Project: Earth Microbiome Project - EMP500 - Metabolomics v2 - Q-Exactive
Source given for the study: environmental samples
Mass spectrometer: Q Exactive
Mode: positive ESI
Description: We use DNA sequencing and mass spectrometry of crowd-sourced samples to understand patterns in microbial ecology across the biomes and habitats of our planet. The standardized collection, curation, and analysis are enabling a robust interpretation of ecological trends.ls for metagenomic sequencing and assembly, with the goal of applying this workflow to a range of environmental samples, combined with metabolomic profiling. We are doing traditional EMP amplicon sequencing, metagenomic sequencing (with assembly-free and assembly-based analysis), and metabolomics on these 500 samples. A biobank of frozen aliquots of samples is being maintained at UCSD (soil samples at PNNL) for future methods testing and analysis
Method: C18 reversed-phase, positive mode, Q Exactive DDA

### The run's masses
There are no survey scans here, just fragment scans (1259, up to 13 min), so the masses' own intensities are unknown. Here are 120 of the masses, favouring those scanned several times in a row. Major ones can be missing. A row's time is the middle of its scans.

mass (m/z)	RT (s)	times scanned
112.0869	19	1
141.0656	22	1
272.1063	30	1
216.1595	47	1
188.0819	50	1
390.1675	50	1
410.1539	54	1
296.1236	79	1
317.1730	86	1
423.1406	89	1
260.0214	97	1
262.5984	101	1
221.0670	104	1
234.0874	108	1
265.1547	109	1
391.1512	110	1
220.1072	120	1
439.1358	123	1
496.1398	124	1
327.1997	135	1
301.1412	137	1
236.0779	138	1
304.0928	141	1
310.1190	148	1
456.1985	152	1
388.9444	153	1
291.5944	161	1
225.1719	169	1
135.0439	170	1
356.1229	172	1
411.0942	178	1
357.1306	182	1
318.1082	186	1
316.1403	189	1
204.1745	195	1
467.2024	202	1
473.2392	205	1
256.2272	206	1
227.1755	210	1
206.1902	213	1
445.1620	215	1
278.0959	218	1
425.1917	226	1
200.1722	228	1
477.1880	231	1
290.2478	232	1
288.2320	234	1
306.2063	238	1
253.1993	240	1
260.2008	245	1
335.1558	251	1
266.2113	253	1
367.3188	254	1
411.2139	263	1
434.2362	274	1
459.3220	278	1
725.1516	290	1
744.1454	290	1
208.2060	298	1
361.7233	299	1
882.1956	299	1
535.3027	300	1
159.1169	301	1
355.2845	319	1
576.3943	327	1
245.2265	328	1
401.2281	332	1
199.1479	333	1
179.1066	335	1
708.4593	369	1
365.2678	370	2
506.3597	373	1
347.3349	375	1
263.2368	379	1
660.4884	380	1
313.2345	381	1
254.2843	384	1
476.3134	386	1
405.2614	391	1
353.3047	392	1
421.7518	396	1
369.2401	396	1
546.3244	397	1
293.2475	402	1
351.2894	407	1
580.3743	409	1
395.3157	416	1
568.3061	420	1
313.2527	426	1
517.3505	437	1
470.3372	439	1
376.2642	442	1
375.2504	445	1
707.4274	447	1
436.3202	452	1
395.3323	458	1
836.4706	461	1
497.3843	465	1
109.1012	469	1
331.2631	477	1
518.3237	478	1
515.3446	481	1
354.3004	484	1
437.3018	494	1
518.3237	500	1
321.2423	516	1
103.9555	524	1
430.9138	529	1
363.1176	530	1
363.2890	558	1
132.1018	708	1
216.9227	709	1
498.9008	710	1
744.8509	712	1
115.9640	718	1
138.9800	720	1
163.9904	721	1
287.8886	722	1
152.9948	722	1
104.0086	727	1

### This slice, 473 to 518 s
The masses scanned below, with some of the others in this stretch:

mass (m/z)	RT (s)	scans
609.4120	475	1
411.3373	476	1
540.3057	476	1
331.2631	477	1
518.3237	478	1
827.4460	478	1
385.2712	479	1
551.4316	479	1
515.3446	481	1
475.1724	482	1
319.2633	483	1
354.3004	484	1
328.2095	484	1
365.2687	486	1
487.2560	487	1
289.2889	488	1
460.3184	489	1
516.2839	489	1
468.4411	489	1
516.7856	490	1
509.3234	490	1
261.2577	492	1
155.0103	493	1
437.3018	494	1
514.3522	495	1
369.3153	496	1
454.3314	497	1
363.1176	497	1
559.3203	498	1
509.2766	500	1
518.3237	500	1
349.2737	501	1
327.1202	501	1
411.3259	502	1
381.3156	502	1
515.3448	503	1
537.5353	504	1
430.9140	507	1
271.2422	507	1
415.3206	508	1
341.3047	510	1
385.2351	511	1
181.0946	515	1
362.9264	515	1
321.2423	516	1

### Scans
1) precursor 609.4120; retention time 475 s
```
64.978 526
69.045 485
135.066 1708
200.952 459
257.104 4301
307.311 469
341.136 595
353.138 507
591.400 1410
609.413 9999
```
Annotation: Low-mass fragments fit 135.066 C6H7N4+, 69.045 C3H5N2+. Formula candidates: C34H53N6O4+ 0.38.

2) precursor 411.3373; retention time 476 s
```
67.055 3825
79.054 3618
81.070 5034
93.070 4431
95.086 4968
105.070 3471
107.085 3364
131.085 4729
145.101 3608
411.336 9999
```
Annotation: Ion C27H43N2O+; neutral C27H42N2O, RDBE 8; structure open.
Assigned peaks: 411.336 C27H43N2O+ precursor; 145.101 C11H13+; 131.085 C10H11+; 107.085 C8H11+; 105.070 C8H9+; 95.086 C7H11+; 93.070 C7H9+; 81.070 C6H9+; 79.054 C6H7+; 67.055 C5H7+

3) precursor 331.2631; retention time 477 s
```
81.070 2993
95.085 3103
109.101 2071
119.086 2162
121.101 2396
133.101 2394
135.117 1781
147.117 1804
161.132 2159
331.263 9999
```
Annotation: A weak lead: FA 22:4;O, C22H36O3, [M+H-H2O]+.
Assigned peaks: 331.263 C22H35O2+ precursor; 161.132 C12H17+; 147.117 C11H15+; 135.117 C10H15+; 133.101 C10H13+; 121.101 C9H13+; 119.086 C9H11+; 109.101 C8H13+; 95.085 C7H11+; 81.070 C6H9+

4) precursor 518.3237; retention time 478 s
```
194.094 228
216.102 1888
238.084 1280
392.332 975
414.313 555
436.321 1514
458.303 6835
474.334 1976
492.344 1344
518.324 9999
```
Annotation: Likely formula C31H45NO4 ([M+Na]+, ion C31H45NNaO4+).
Assigned peaks: 518.324 C31H45NNaO4+ precursor; 474.334 C30H45NNaO2+ (loss of CO2); 458.303 C29H41NNaO2+ (loss of C2H4O2); 436.321 C29H42NO2+ (loss of C2H3NaO2); 414.313 C28H41NNa+; 392.332 C28H42N+; 238.084 C13H13NNaO2+; 216.102 C13H14NO2+

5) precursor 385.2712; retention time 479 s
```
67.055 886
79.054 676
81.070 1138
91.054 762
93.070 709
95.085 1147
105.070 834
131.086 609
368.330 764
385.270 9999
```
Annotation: Low-mass fragments fit 131.086 C10H11+, 105.070 C8H9+, 95.085 C7H11+, 93.070 C7H9+, 91.054 C7H7+, 81.070 C6H9+, 79.054 C6H7+, 67.055 C5H7+. Possible markers: 91.054 (benzyl or tropylium).

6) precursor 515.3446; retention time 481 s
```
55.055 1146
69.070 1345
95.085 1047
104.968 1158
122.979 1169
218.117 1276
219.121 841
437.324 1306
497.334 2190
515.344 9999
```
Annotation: Mass differences fit H2O to 497.334. Low-mass fragments fit 95.085 C7H11+, 69.070 C5H9+, 55.055 C4H7+.

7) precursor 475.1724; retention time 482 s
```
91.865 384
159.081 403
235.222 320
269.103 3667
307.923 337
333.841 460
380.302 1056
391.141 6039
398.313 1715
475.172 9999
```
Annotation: No confident match or formula.

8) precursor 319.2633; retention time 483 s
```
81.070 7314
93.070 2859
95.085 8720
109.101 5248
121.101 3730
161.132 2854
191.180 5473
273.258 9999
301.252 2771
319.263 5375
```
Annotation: The ion is C21H35O2+.
Assigned peaks: 319.263 C21H35O2+ precursor; 301.252 C21H33O+ (loss of H2O); 273.258 C20H33+ (loss of CH2O2); 191.180 C14H23+; 161.132 C12H17+; 121.101 C9H13+; 109.101 C8H13+; 95.085 C7H11+; 93.070 C7H9+; 81.070 C6H9+

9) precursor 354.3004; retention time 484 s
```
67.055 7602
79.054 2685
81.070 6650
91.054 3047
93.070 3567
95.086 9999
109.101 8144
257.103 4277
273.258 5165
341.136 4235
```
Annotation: Likely formula C21H36O3 ([M+NH4]+, ion C21H40NO3+).
Assigned peaks: 273.258 C20H33+; 109.101 C8H13+; 95.086 C7H11+; 93.070 C7H9+; 91.054 C7H7+; 81.070 C6H9+; 79.054 C6H7+; 67.055 C5H7+

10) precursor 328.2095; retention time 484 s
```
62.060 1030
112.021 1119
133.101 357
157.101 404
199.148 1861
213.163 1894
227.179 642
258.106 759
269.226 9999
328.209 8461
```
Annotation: Likely formula C21H29NS ([M+H]+, ion C21H30NS+).
Ranked candidates for C21H29NS [M+H]+: CC(C)c1ccc2c(c1)CCC1C(C)(CN=C=S)CCCC21C: 44%; not listed: 56%
Assigned peaks: 328.209 C21H30NS+ precursor; 269.226 C20H29+ (loss of CHNS); 227.179 C17H23+; 213.163 C16H21+; 199.148 C15H19+; 157.101 C12H13+; 112.021 C5H6NS+

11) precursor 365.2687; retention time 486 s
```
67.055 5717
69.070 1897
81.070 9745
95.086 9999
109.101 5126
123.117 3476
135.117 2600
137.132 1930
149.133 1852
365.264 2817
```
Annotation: The ion is C22H37O4+. This scan alone may not settle the call.
Assigned peaks: 149.133 C11H17+; 137.132 C10H17+; 135.117 C10H15+; 123.117 C9H15+; 109.101 C8H13+; 95.086 C7H11+; 81.070 C6H9+; 69.070 C5H9+; 67.055 C5H7+

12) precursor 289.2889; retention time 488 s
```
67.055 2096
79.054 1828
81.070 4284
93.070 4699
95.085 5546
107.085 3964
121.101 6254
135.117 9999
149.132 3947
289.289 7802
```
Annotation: The ion is C21H37+.
Assigned peaks: 289.289 C21H37+ precursor; 149.132 C11H17+; 135.117 C10H15+; 121.101 C9H13+; 107.085 C8H11+; 95.085 C7H11+; 93.070 C7H9+; 81.070 C6H9+; 79.054 C6H7+; 67.055 C5H7+

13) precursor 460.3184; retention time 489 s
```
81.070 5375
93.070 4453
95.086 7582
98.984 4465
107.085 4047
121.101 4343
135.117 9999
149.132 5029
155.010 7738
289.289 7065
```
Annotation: The ion is C29H43NNaO2+. This ion alone may not settle the call.
Assigned peaks: 289.289 C21H37+; 149.132 C11H17+; 135.117 C10H15+; 121.101 C9H13+; 107.085 C8H11+; 95.086 C7H11+; 93.070 C7H9+; 81.070 C6H9+

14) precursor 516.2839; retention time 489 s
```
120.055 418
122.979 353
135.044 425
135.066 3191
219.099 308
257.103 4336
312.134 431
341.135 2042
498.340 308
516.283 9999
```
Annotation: Low-mass fragments fit 135.066 C6H7N4+, 120.055 C6H6N3+.

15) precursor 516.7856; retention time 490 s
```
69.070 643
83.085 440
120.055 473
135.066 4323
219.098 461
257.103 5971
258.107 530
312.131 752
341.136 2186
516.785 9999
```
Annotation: Low-mass fragments fit 135.066 C6H7N4+, 120.055 C6H6N3+, 83.085 C6H11+, 69.070 C5H9+.

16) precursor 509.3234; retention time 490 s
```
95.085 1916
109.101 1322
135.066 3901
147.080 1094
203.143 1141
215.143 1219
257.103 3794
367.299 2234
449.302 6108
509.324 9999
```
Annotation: Likely formula C30H46O5 ([M+Na]+, ion C30H46NaO5+).
Assigned peaks: 509.324 C30H46NaO5+ precursor; 449.302 C28H42NaO3+ (loss of C2H4O2); 367.299 C26H39O+; 215.143 C15H19O+; 203.143 C14H19O+; 147.080 C10H11O+; 109.101 C8H13+; 95.085 C7H11+

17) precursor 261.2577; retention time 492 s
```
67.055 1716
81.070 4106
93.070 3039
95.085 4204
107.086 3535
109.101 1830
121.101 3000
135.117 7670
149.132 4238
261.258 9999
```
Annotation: The ion is C19H33+.
Assigned peaks: 261.258 C19H33+ precursor; 149.132 C11H17+; 135.117 C10H15+; 121.101 C9H13+; 109.101 C8H13+; 107.086 C8H11+; 95.085 C7H11+; 93.070 C7H9+; 81.070 C6H9+; 67.055 C5H7+

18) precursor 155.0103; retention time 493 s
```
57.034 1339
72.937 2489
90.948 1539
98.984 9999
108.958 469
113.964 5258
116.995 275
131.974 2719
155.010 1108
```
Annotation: The ion is C3H8O5P+.

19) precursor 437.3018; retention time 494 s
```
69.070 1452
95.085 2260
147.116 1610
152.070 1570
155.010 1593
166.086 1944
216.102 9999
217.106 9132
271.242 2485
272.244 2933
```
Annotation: Low-mass fragments fit 95.085 C7H11+, 69.070 C5H9+.

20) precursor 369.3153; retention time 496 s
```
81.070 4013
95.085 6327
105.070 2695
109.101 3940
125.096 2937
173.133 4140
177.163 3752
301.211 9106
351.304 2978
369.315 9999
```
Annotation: The ion is C26H41O+.
Assigned peaks: 369.315 C26H41O+ precursor; 351.304 C26H39+ (loss of H2O); 177.163 C13H21+; 173.133 C13H17+; 125.096 C8H13O+; 109.101 C8H13+; 105.070 C8H9+; 95.085 C7H11+; 81.070 C6H9+

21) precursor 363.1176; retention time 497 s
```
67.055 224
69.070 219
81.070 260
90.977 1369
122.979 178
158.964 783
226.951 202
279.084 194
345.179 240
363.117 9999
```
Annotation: Ion formula probably C16H16N6NaO3+. This ion alone may not settle the call.

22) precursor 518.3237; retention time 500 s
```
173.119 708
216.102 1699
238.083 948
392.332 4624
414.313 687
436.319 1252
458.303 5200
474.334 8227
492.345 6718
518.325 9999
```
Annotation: Ion formula probably C31H45NNaO4+.
Assigned peaks: 518.325 C31H45NNaO4+ precursor; 474.334 C30H45NNaO2+ (loss of CO2); 458.303 C29H41NNaO2+ (loss of C2H4O2); 436.319 C27H43NNaO2+ (loss of C4H2O2); 414.313 C28H41NNa+; 392.332 C28H42N+; 238.083 C13H13NNaO2+; 216.102 C13H14NO2+

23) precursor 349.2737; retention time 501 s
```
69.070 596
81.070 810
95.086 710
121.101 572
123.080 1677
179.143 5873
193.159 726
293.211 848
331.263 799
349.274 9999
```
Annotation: Tentatively 12,15-Epoxy-13,14-dimethyleicosa-10,12,14-trienoic acid, CCCCCc1oc(C=CCCCCCCCCC(=O)O)c(C)c1C or a related isomer (C22H36O3, [M+H]+).
Assigned peaks: 349.274 C22H37O3+ precursor; 331.263 C22H35O2+ (loss of H2O); 293.211 C18H29O3+ (loss of C4H8); 193.159 C13H21O+; 179.143 C12H19O+; 123.080 C8H11O+; 121.101 C9H13+; 95.086 C7H11+; 81.070 C6H9+; 69.070 C5H9+

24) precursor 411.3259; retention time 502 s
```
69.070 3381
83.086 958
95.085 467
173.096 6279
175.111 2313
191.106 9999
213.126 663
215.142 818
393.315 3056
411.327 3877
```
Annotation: The ion is C28H43O2+. Class: Steroids and steroid derivatives.
Ranked candidates: Ergosterol peroxide, CC(C)C(C)C=CC(C)C1CCC2C1(C)CCC1C23C=CC2(CC(O)CCC12C)OO3 as [M+H-H2O]+: 26%; C=C(CCC(C)C1CCC2C3=C(CCC21C)C1(C)CCC(O)CC1=CC3=O)C(C)C as [M+H]+ (in silico): 12%; not listed: 62%
Assigned peaks: 411.327 C28H43O2+ precursor; 393.315 C28H41O+ (loss of H2O); 215.142 C15H19O+; 213.126 C15H17O+; 191.106 C12H15O2+; 175.111 C12H15O+; 173.096 C12H13O+; 95.085 C7H11+; 83.086 C6H11+; 69.070 C5H9+

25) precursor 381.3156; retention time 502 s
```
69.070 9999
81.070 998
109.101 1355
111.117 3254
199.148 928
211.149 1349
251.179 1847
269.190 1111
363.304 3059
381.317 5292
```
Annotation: The ion is C27H41O+. Class: Steroids and steroid derivatives.
Assigned peaks: 381.317 C27H41O+ precursor; 363.304 C27H39+ (loss of H2O); 269.190 C19H25O+; 251.179 C19H23+; 199.148 C15H19+; 111.117 C8H15+; 109.101 C8H13+; 81.070 C6H9+; 69.070 C5H9+

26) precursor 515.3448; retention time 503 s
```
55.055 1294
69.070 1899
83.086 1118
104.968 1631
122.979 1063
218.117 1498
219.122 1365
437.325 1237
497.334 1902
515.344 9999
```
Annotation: Mass differences fit H2O to 497.334. Low-mass fragments fit 83.086 C6H11+, 69.070 C5H9+.

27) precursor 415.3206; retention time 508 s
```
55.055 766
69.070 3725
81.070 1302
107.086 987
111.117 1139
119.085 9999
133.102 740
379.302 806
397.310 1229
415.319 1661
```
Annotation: The ion is C27H43O3+. Class: Steroids and steroid derivatives.
Assigned peaks: 415.319 C27H43O3+ precursor; 397.310 C27H41O2+ (loss of H2O); 133.102 C10H13+; 119.085 C9H11+; 111.117 C8H15+; 107.086 C8H11+; 81.070 C6H9+; 69.070 C5H9+; 55.055 C4H7+

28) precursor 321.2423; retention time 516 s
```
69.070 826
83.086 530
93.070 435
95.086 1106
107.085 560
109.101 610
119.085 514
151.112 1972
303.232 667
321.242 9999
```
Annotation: The ion is C20H33O3+.
Assigned peaks: 321.242 C20H33O3+ precursor; 303.232 C20H31O2+ (loss of H2O); 151.112 C10H15O+; 119.085 C9H11+; 109.101 C8H13+; 107.085 C8H11+; 95.086 C7H11+; 93.070 C7H9+; 83.086 C6H11+; 69.070 C5H9+

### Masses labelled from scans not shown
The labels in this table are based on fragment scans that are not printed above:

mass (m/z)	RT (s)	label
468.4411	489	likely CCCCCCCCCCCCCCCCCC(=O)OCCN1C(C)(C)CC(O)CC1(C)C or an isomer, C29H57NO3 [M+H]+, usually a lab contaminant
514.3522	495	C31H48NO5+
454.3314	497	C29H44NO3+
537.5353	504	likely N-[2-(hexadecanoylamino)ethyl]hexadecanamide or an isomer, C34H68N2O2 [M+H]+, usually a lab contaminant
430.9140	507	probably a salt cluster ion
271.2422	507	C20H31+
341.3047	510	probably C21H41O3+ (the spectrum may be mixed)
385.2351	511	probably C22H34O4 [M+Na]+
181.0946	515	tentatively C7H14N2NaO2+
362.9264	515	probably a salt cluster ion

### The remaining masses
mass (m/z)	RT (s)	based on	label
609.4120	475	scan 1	unknown
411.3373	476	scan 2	C27H43N2O+
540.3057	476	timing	probably [M+2Na-H]+ of the molecule that gives 518.3237 (C31H45NO4)
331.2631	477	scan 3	tentatively FA 22:4;O, C22H36O3 [M+H-H2O]+
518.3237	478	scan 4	probably C31H45NO4 [M+Na]+
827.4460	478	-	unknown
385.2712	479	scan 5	unknown
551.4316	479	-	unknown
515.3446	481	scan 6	unknown
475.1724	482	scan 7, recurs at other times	unknown (perhaps background, or a peak's tail)
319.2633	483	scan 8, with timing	probably [M+H-H2O]+ of the molecule that gives 354.3004 (C21H36O3)
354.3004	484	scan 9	probably C21H36O3 [M+NH4]+
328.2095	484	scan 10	probably C21H29NS [M+H]+
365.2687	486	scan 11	probably C22H37O4+
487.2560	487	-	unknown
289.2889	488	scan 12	C21H37+
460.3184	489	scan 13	probably C29H43NNaO2+
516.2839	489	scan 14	unknown
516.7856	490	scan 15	unknown
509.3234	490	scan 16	probably C30H46O5 [M+Na]+
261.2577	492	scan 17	C19H33+
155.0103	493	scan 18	probably C3H8O5P+
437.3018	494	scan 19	unknown
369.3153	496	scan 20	C26H41O+
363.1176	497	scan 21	tentatively C16H16N6NaO3+
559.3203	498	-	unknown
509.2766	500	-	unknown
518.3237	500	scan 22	tentatively C31H45NNaO4+
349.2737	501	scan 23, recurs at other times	tentatively 12,15-Epoxy-13,14-dimethyleicosa-10,12,14-trienoic acid or an isomer, C22H36O3 [M+H]+ (perhaps background, or a peak's tail)
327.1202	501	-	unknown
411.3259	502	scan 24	C28H43O2+
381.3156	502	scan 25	C27H41O+
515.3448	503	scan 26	unknown
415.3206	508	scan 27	C27H43O3+
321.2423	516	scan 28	C20H33O3+

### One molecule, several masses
- At 478 s, 2 masses probably come from one molecule, C31H45NO4: 518.3237 [M+Na]+ and 540.3057 [M+2Na-H]+.
- At 484 s, 2 masses probably come from one molecule, C21H36O3: 354.3004 [M+NH4]+ and 319.2633 [M+H-H2O]+.